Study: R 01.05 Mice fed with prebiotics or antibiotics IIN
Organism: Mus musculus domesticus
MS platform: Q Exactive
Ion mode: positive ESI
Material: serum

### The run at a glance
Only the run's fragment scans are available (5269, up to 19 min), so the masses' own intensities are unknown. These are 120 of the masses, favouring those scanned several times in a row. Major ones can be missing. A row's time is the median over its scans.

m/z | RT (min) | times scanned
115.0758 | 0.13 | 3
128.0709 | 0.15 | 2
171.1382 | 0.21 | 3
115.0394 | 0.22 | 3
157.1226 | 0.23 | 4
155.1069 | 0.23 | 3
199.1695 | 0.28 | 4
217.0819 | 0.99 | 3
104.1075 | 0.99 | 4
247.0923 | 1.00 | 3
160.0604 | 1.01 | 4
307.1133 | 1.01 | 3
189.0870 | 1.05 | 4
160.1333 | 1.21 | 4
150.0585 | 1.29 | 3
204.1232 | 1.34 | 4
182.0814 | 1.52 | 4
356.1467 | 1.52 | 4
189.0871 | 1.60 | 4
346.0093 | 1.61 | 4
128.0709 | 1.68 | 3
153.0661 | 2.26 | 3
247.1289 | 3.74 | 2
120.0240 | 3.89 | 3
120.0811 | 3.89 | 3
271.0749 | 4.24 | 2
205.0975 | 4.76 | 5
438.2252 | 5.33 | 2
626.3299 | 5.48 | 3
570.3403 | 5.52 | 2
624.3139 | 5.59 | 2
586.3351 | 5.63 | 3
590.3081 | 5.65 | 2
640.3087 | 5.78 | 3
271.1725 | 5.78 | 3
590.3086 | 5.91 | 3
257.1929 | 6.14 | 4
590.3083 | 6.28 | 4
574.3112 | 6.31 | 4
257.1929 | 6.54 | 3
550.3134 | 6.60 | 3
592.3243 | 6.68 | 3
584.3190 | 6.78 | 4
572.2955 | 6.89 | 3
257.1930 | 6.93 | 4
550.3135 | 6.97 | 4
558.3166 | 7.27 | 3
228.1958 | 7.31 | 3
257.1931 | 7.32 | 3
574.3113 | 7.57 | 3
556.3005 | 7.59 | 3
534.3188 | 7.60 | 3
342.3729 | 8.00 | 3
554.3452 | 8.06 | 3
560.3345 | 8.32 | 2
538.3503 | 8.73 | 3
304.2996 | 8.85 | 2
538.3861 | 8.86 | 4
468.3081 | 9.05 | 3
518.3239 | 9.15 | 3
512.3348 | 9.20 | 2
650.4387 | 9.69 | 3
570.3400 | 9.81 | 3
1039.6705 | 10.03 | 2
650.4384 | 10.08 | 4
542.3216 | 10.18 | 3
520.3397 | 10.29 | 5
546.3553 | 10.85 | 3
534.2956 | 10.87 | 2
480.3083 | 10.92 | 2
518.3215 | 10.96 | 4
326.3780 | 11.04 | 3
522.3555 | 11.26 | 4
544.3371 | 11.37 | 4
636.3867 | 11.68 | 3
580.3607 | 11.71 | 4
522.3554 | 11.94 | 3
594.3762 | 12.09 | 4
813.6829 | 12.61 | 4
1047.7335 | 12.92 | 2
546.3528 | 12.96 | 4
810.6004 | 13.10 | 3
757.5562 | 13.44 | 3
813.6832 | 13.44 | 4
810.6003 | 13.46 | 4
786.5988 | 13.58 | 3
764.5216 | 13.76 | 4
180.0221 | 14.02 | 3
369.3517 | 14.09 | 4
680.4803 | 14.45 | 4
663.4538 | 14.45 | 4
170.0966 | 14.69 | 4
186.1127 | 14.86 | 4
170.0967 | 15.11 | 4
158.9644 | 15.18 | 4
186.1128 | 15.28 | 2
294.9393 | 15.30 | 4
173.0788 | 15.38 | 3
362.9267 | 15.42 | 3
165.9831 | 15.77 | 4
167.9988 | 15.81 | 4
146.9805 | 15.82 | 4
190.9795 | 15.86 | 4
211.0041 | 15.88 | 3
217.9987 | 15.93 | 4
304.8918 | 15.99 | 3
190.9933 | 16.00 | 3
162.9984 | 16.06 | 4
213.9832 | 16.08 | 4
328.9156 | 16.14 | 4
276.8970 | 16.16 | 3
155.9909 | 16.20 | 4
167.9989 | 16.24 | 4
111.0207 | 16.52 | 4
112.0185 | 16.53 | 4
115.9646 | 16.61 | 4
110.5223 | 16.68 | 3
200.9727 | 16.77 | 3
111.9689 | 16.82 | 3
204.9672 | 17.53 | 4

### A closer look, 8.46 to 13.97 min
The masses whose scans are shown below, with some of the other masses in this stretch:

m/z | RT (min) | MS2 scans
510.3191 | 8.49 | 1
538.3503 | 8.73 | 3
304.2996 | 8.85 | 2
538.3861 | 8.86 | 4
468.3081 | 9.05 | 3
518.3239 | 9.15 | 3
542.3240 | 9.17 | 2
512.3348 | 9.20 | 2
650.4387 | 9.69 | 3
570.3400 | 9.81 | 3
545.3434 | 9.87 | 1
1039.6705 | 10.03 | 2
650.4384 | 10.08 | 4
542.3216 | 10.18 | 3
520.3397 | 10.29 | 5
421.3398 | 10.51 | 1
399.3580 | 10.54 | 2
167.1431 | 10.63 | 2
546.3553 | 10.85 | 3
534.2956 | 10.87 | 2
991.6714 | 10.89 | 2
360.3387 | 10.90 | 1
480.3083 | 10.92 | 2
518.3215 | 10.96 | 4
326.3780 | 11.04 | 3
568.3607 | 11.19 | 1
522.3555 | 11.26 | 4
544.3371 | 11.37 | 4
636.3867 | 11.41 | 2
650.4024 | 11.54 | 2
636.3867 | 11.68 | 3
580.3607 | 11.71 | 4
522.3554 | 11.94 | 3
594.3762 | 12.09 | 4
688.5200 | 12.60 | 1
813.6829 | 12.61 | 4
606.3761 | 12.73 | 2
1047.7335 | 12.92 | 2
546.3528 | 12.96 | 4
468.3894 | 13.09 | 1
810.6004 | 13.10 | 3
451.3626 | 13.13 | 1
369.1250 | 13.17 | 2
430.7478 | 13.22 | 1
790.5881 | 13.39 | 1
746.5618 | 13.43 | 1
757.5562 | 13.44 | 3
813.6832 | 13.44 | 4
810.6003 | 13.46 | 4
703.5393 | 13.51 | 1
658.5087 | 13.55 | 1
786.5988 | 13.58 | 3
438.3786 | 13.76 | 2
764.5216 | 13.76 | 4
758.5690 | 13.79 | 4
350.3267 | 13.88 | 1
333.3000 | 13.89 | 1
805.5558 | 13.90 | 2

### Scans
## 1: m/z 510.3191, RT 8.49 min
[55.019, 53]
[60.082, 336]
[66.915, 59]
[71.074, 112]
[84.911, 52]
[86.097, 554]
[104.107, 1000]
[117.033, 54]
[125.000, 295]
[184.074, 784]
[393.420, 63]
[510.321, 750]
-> Tentatively the lipid LPC 16:1;O (C24H48NO8P, [M+H]+).
Assigned peaks: 55.019: C3H3O+; 60.082: C3H10N+; 86.097: C5H12N+; 104.107: C5H14NO+; 117.033: C8H5O+; 125.000: C2H6O4P+; 184.074: C5H15NO4P+; 510.321: precursor

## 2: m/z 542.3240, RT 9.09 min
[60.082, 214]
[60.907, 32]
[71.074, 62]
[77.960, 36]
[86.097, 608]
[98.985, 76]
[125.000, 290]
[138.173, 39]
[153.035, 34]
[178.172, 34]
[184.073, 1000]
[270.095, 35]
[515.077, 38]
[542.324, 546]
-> Composition C28H49NO7P+; not identified further. Class: Glycerophospholipids.
Assigned peaks: 60.082: C3H10N+; 86.097: C5H12N+; 98.985: H4O4P+; 125.000: C2H6O4P+; 184.073: C5H15NO4P+; 542.324: precursor

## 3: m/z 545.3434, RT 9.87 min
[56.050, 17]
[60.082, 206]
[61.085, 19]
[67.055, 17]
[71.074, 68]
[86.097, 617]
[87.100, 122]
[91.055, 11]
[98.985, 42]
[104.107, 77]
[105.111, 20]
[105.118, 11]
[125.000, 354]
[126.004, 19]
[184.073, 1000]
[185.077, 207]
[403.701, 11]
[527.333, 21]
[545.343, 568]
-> Composition C28H51NO7P+; not identified further. Class: Glycerophospholipids. What was isolated is the M+1 isotope of that ion.

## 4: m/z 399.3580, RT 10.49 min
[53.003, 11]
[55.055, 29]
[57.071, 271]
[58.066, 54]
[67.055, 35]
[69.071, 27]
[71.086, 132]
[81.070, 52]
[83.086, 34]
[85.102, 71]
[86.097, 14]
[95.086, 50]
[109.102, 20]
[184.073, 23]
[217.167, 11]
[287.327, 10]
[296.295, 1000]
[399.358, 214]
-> Likely pendecamaine, CCCCCCCCCCCCCCCC(=O)NCCC[N+](C)(C)CC(=O)[O-] or a close isomer (C23H46N2O3, [M+H]+). Class: Carboxylic acids and derivatives.
Assigned peaks: 57.071: C4H9+; 58.066: C3H8N+; 71.086: C5H11+; 81.070: C6H9+; 85.102: C6H13+; 95.086: C7H11+; 296.295: C19H38NO+; 399.358: precursor

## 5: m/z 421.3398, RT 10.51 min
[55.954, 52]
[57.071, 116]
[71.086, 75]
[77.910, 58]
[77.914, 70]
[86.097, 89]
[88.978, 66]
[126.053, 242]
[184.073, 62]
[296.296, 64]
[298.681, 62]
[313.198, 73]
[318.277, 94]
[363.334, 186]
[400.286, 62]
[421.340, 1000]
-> Appears at about the same time as scan 4, and the two masses fit one molecule, C23H46N2O3, as [M+H]+ there and [M+Na]+ here. So this ion is probably C23H46N2NaO3+.

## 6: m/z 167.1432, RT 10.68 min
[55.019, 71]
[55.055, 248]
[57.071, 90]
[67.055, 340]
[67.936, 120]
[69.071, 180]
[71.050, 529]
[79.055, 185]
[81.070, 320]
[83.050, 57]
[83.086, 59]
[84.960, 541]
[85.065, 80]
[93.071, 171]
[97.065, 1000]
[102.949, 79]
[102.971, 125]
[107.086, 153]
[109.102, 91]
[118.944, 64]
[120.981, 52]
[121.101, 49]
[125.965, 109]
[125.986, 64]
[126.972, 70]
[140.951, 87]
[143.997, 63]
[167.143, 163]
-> C11H19O+; most likely C11H18O as [M+H]+. No structure assigned.
Structure candidates for C11H18O [M+H]+, most likely first: undeca-3,5-dien-2-one, CCCCCC=CC=CC(C)=O (0.13); undeca-1,3,5-trien-1-ol, CCCCCC=CC=CC=CO (0.07); not listed (0.80)
Assigned peaks: 55.019: C3H3O+; 55.055: C4H7+; 57.071: C4H9+; 67.055: C5H7+; 69.071: C5H9+ (loss of C6H10O); 71.050: C4H7O+ (loss of C7H12); 79.055: C6H7+ (loss of C5H12O); 81.070: C6H9+ (loss of C5H10O); 83.050: C5H7O+ (loss of C6H12); 83.086: C6H11+ (loss of C5H8O); 85.065: C5H9O+ (loss of C6H10); 93.071: C7H9+ (loss of C4H10O); 97.065: C6H9O+ (loss of C5H10); 107.086: C8H11+ (loss of C3H8O); 109.102: C8H13+ (loss of C3H6O); 121.101: C9H13+ (loss of C2H6O); 167.143: precursor

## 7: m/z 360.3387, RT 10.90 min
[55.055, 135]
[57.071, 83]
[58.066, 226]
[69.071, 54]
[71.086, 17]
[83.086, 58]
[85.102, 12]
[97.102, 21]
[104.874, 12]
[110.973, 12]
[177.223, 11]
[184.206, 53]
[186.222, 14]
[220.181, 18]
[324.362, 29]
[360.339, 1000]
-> Tentative formulas, best first: C23H42N3+ 0.29. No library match.

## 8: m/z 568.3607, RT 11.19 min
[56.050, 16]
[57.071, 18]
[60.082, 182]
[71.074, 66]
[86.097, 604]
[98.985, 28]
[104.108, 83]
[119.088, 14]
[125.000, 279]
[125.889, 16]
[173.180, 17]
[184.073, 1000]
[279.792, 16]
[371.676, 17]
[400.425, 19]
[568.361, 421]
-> Tentatively the lipid PC 19:0;O (C27H54NO9P, [M+H]+).
Assigned peaks: 60.082: C3H10N+; 86.097: C5H12N+; 104.108: C5H14NO+; 125.000: C2H6O4P+; 184.073: C5H15NO4P+; 568.361: precursor

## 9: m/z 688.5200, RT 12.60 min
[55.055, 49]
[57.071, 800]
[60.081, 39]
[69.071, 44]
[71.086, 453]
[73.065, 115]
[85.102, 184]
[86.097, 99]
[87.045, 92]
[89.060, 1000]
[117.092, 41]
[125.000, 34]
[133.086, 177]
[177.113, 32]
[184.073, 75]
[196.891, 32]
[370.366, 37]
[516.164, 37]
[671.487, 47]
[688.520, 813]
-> Tentatively CCCCCCCCCCCCOCCOCCOCCOCCOCCOCCOCCOCCOCCOCCOCCO or a related isomer (C34H70O12, [M+NH4]+). Class: Organooxygen compounds.
Assigned peaks: 55.055: C4H7+; 57.071: C4H9+; 69.071: C5H9+; 71.086: C5H11+; 73.065: C4H9O+; 85.102: C6H13+; 87.045: C4H7O2+; 89.060: C4H9O2+; 117.092: C6H13O2+; 133.086: C6H13O3+; 688.520: precursor

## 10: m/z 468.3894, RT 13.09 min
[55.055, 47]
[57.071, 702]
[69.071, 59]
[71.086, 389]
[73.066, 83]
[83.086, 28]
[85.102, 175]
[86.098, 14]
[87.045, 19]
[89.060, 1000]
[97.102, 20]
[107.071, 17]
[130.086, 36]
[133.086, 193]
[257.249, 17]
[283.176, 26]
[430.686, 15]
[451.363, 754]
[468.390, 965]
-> Tentatively Hexaethylene glycol monododecyl ether, CCCCCCCCCCCCOCCOCCOCCOCCOCCOCCO or a related isomer (C24H50O7, [M+NH4]+). Class: Organooxygen compounds.
Assigned peaks: 55.055: C4H7+; 57.071: C4H9+; 69.071: C5H9+; 71.086: C5H11+; 73.066: C4H9O+; 85.102: C6H13+; 451.363: C24H51O7+ (loss of NH3); 468.390: precursor

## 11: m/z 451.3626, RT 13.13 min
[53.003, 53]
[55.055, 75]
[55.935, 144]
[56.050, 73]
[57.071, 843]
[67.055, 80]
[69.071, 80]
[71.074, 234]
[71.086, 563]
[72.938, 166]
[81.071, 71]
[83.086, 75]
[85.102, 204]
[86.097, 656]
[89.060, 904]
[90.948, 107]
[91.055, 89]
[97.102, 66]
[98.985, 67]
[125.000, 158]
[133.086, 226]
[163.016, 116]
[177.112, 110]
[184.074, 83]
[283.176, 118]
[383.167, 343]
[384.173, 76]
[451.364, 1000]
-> Appears at about the same time as scan 10, and the two masses fit one molecule, C24H50O7, as [M+NH4]+ there and [M+H]+ here. Going by this scan only: No formula scored well. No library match.

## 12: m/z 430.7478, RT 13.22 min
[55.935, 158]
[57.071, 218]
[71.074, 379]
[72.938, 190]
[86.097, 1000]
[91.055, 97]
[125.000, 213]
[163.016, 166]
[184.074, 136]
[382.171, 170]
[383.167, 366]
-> No formula scored well. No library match.

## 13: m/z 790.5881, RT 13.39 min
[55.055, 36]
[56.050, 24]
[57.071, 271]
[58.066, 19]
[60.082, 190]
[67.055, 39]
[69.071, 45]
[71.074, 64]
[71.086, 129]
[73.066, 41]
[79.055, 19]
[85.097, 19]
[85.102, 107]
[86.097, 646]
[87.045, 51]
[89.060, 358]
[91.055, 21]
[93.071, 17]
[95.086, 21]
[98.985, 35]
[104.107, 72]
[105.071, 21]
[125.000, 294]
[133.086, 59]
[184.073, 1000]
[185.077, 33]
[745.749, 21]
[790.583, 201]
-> No formula scored well. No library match.

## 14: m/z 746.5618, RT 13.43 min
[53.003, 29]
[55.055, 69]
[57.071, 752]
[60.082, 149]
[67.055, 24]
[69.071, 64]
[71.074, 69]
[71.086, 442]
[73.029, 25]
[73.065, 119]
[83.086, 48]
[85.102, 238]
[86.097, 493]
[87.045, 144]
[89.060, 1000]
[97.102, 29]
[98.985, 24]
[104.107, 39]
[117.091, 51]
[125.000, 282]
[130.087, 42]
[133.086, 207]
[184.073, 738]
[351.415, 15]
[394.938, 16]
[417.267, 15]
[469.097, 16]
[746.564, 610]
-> No formula scored well. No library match.

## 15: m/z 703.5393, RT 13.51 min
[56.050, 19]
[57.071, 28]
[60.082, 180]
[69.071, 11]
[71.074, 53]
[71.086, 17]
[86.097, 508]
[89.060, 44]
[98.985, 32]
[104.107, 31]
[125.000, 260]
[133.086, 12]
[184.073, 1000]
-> Tentative formulas, best first: C38H76N2O7P+ 0.47. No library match.

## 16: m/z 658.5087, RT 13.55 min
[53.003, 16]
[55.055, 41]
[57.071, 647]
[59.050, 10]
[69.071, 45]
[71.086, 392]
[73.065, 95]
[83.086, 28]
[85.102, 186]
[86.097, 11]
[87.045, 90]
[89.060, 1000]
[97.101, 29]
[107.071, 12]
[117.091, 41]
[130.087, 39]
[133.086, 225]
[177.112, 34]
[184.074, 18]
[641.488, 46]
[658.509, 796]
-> Tentatively C13-Alcohol-10-ethoxylate, CCCCCCCCCCCCCOCCOCCOCCOCCOCCOCCOCCOCCOCCOCCO or a related isomer (C33H68O11, [M+NH4]+). Class: Organooxygen compounds.
Structure candidates for C33H68O11 [M+NH4]+, most likely first: C13-Alcohol-10-ethoxylate, CCCCCCCCCCCCCOCCOCCOCCOCCOCCOCCOCCOCCOCCOCCO (0.38); CC(C)CCCCCCCCCCOCCOCCOCCOCCOCCOCCOCCOCCOCCOCCO (0.04); not listed (0.58)
Assigned peaks: 55.055: C4H7+; 57.071: C4H9+; 69.071: C5H9+; 71.086: C5H11+; 73.065: C4H9O+; 85.102: C6H13+; 87.045: C4H7O2+; 89.060: C4H9O2+; 117.091: C6H13O2+; 133.086: C6H13O3+; 641.488: C33H69O11+ (loss of NH3); 658.509: precursor

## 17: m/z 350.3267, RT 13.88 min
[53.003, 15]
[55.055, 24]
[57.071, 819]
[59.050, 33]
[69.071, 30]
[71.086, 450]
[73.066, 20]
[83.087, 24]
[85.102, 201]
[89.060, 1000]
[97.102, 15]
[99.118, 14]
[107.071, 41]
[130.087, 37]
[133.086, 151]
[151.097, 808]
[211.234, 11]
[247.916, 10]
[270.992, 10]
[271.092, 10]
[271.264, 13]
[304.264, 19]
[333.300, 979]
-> Tentatively 2-[2-(2-tridecoxyethoxy)ethoxy]ethanol, CCCCCCCCCCCCCOCCOCCOCCO or a related isomer (C19H40O4, [M+NH4]+). Class: Organooxygen compounds.
Assigned peaks: 57.071: C4H9+; 71.086: C5H11+; 85.102: C6H13+; 107.071: C4H11O3+; 151.097: C6H15O4+; 333.300: C19H41O4+ (loss of NH3)

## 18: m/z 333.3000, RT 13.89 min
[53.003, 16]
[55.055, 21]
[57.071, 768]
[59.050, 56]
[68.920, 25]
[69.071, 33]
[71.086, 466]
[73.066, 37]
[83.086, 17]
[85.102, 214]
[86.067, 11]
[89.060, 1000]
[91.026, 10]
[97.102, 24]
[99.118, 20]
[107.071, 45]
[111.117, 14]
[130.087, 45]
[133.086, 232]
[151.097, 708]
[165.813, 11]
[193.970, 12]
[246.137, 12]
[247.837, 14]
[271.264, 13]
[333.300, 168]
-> Comes out with scan 17, and the two masses fit one molecule, C19H40O4, as [M+NH4]+ there and [M+H]+ here. Tentatively 2-[2-(2-tridecoxyethoxy)ethoxy]ethanol, CCCCCCCCCCCCCOCCOCCOCCO or a related isomer (C19H40O4, [M+H]+). Class: Organooxygen compounds.
Assigned peaks: 57.071: C4H9+; 59.050: C3H7O+; 71.086: C5H11+; 85.102: C6H13+; 107.071: C4H11O3+; 151.097: C6H15O4+; 333.300: precursor

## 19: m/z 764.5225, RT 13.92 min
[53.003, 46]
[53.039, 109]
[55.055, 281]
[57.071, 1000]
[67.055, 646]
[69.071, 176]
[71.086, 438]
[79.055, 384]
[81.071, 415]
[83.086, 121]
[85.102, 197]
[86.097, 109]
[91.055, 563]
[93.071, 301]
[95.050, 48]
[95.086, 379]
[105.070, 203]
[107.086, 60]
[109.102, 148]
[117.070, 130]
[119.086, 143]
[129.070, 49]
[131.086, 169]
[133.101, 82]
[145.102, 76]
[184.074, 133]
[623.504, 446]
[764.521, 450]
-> Composition C43H75NO8P+; not identified further. Class: Glycerophospholipids.
Assigned peaks: 53.003: C3HO+; 53.039: C4H5+; 55.055: C4H7+; 57.071: C4H9+; 67.055: C5H7+; 69.071: C5H9+; 71.086: C5H11+; 79.055: C6H7+; 81.071: C6H9+; 83.086: C6H11+; 85.102: C6H13+; 86.097: C5H12N+; 91.055: C7H7+; 93.071: C7H9+; 95.050: C6H7O+; 95.086: C7H11+; 105.070: C8H9+; 107.086: C8H11+; 109.102: C8H13+; 117.070: C9H9+; 119.086: C9H11+; 129.070: C10H9+; 131.086: C10H11+; 133.101: C10H13+; 145.102: C11H13+; 184.074: C5H15NO4P+; 764.521: precursor

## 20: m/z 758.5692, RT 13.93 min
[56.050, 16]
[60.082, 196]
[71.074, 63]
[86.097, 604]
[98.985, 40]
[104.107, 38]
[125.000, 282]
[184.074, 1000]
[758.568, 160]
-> PC 34:2, C42H80NO8P, [M+H]+; phosphatidylcholine by its class-specific fragments.
Assigned peaks: 60.082: C3H10N+; 86.097: C5H12N+; 98.985: H4O4P+; 125.000: C2H6O4P+; 184.074: C5H15NO4P+; 758.568: precursor

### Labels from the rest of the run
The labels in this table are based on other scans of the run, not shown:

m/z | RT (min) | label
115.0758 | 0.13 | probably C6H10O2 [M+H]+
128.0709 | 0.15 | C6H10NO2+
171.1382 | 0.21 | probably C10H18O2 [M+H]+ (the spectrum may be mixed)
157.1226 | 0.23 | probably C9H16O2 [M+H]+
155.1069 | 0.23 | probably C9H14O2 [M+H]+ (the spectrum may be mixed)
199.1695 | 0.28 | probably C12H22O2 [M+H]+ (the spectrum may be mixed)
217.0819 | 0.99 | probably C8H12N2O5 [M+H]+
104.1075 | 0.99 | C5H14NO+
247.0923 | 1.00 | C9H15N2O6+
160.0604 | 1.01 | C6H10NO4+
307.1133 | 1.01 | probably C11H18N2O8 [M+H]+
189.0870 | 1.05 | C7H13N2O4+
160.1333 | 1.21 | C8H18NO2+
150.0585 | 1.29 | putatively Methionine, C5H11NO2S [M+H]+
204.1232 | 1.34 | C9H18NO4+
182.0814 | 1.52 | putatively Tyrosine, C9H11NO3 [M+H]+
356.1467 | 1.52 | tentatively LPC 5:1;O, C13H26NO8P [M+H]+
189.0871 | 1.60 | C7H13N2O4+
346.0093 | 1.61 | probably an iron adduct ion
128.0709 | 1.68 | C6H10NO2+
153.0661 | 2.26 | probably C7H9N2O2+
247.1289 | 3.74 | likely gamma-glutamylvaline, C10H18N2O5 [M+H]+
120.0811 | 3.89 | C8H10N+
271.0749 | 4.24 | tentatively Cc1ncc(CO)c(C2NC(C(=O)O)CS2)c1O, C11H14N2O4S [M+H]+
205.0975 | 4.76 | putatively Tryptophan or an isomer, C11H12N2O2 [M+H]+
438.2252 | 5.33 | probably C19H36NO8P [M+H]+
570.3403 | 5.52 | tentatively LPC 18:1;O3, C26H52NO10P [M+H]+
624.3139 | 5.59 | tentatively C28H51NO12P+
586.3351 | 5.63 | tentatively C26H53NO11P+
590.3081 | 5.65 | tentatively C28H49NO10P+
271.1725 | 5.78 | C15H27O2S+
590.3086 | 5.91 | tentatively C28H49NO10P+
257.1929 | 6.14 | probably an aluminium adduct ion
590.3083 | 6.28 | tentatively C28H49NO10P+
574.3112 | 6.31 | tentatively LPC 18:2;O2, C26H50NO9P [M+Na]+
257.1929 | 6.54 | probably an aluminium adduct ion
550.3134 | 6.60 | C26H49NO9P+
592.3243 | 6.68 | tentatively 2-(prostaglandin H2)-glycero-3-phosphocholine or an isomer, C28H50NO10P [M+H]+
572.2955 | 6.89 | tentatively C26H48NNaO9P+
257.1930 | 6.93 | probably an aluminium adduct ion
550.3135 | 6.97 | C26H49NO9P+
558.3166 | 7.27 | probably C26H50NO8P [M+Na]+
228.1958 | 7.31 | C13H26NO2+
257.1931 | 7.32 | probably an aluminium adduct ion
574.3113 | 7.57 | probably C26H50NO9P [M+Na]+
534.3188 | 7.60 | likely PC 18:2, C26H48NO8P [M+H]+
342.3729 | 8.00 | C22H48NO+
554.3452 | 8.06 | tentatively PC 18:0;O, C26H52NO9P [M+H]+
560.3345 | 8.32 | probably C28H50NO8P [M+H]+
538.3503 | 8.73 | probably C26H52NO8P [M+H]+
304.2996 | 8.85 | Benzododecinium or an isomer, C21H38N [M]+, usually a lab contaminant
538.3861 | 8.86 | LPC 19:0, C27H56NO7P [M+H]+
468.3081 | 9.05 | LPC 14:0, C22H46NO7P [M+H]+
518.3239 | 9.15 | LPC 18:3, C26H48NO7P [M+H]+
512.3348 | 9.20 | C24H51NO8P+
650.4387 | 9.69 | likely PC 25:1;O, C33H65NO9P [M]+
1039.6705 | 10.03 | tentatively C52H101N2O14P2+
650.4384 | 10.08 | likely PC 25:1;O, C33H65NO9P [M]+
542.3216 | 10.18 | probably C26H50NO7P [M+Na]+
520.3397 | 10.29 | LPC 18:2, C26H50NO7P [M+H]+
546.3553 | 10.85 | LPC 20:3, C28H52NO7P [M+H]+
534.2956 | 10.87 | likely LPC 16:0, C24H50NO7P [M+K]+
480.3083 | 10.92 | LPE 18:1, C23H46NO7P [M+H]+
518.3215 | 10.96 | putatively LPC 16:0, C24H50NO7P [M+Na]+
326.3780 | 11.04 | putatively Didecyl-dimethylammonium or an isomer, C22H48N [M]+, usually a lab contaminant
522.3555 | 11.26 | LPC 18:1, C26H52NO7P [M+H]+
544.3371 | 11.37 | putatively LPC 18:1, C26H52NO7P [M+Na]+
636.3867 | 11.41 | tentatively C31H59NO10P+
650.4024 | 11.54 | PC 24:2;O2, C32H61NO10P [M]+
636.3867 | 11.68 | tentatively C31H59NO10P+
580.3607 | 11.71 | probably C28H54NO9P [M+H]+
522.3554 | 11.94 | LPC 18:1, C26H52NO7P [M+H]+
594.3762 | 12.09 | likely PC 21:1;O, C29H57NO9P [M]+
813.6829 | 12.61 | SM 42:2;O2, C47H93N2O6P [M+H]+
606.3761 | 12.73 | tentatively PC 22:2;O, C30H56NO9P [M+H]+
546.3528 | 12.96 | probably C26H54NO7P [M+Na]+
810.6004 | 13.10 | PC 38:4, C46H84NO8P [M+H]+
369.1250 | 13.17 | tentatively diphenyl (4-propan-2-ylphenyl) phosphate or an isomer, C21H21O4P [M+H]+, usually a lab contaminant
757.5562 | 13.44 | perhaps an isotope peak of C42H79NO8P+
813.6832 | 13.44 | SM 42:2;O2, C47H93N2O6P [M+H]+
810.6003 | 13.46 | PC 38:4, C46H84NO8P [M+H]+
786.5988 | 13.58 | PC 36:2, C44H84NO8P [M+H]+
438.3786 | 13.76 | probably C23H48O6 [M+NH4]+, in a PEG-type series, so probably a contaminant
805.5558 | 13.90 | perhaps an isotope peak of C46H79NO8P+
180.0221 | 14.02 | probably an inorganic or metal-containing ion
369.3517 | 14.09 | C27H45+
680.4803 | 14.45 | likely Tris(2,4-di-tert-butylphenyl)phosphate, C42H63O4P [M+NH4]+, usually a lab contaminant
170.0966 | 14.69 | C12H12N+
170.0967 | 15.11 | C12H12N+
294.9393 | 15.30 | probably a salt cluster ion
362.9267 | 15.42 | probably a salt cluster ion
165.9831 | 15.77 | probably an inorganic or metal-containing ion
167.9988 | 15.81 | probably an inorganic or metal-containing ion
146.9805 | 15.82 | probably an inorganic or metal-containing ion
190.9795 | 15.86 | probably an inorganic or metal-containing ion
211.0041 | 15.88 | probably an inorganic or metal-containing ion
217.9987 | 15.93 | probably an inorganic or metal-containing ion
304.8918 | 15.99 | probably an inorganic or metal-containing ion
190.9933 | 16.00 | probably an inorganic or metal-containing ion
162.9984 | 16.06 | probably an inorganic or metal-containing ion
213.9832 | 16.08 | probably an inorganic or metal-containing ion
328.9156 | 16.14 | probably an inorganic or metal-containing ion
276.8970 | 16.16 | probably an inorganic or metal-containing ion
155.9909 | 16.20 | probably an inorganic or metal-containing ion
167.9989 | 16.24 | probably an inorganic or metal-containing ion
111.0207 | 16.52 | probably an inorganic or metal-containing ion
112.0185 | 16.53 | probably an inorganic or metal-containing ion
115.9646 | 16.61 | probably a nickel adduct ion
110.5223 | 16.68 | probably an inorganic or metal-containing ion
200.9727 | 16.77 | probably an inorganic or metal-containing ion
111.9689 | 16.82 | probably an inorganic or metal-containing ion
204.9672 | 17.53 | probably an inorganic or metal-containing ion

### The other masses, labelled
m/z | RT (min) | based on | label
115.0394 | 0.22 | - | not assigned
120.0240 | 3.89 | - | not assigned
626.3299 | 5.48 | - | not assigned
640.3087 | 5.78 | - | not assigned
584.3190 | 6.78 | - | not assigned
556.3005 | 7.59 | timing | probably [M+Na]+ of the molecule that gives 534.3188 (likely PC 18:2)
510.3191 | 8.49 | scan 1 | tentatively LPC 16:1;O, C24H48NO8P [M+H]+
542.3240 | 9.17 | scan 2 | C28H49NO7P+
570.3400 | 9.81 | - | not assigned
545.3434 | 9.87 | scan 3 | perhaps an isotope peak of C28H51NO7P+
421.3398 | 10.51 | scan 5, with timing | probably [M+Na]+ of the molecule that gives 399.3580 (likely pendecamaine or an isomer), usually a lab contaminant
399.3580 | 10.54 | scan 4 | likely pendecamaine or an isomer, C23H46N2O3 [M+H]+, usually a lab contaminant
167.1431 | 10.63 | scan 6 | probably C11H18O [M+H]+
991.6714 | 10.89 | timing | probably [2M+H]+ of the molecule that gives 518.3215 (putatively LPC 16:0)
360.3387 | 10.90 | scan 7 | not assigned
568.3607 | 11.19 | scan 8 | tentatively PC 19:0;O, C27H54NO9P [M+H]+
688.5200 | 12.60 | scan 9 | tentatively CCCCCCCCCCCCOCCOCCOCCOCCOCCOCCOCCOCCOCCOCCOCCO or an isomer, C34H70O12 [M+NH4]+, usually a lab contaminant
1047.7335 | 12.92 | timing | probably [2M+H]+ of the molecule that gives 546.3528 (C26H54NO7P)
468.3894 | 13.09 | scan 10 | tentatively Hexaethylene glycol monododecyl ether or an isomer, C24H50O7 [M+NH4]+, usually a lab contaminant
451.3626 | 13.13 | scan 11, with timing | probably [M+H]+ of the molecule that gives 468.3894 (tentatively Hexaethylene glycol monododecyl ether or an isomer), usually a lab contaminant
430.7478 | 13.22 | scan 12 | not assigned
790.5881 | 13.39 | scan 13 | not assigned
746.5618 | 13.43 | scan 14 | not assigned
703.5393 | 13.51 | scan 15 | not assigned
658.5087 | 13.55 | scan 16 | tentatively C13-Alcohol-10-ethoxylate or an isomer, C33H68O11 [M+NH4]+, usually a lab contaminant
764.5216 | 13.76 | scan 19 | C43H75NO8P+
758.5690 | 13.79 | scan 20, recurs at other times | PC 34:2, C42H80NO8P [M+H]+ (perhaps background, or a peak's tail)
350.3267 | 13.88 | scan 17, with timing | probably [M+NH4]+ of the molecule that gives 333.3000 (tentatively 2-[2-(2-tridecoxyethoxy)ethoxy]ethanol or an isomer), usually a lab contaminant
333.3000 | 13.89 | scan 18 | tentatively 2-[2-(2-tridecoxyethoxy)ethoxy]ethanol or an isomer, C19H40O4 [M+H]+, usually a lab contaminant
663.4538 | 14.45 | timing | probably [M+H]+ of the molecule that gives 680.4803 (likely Tris(2,4-di-tert-butylphenyl)phosphate), usually a lab contaminant
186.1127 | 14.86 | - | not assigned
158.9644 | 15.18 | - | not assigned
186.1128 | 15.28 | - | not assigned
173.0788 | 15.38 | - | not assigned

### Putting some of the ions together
- At 7.60 min, 2 masses probably come from one molecule, likely PC 18:2 (C26H48NO8P): 534.3188 [M+H]+ and 556.3005 [M+Na]+.
- At 10.54 min, 2 masses probably come from one molecule, likely pendecamaine or an isomer (C23H46N2O3), usually a lab contaminant: 399.3580 [M+H]+ and 421.3398 [M+Na]+.
- At 10.96 min, 2 masses probably come from one molecule, putatively LPC 16:0 (C24H50NO7P): 518.3215 [M+Na]+ and 991.6714 [2M+H]+.
- At 12.96 min, 2 masses probably come from one molecule, C26H54NO7P: 546.3528 [M+Na]+ and 1047.7335 [2M+H]+.
- At 13.09 min, 2 masses probably come from one molecule, tentatively Hexaethylene glycol monododecyl ether or an isomer (C24H50O7), usually a lab contaminant: 468.3894 [M+NH4]+ and 451.3626 [M+H]+.
- At 13.89 min, 2 masses probably come from one molecule, tentatively 2-[2-(2-tridecoxyethoxy)ethoxy]ethanol or an isomer (C19H40O4), usually a lab contaminant: 333.3000 [M+H]+ and 350.3267 [M+NH4]+.
- At 14.45 min, 2 masses probably come from one molecule, likely Tris(2,4-di-tert-butylphenyl)phosphate (C42H63O4P), usually a lab contaminant: 680.4803 [M+NH4]+ and 663.4538 [M+H]+.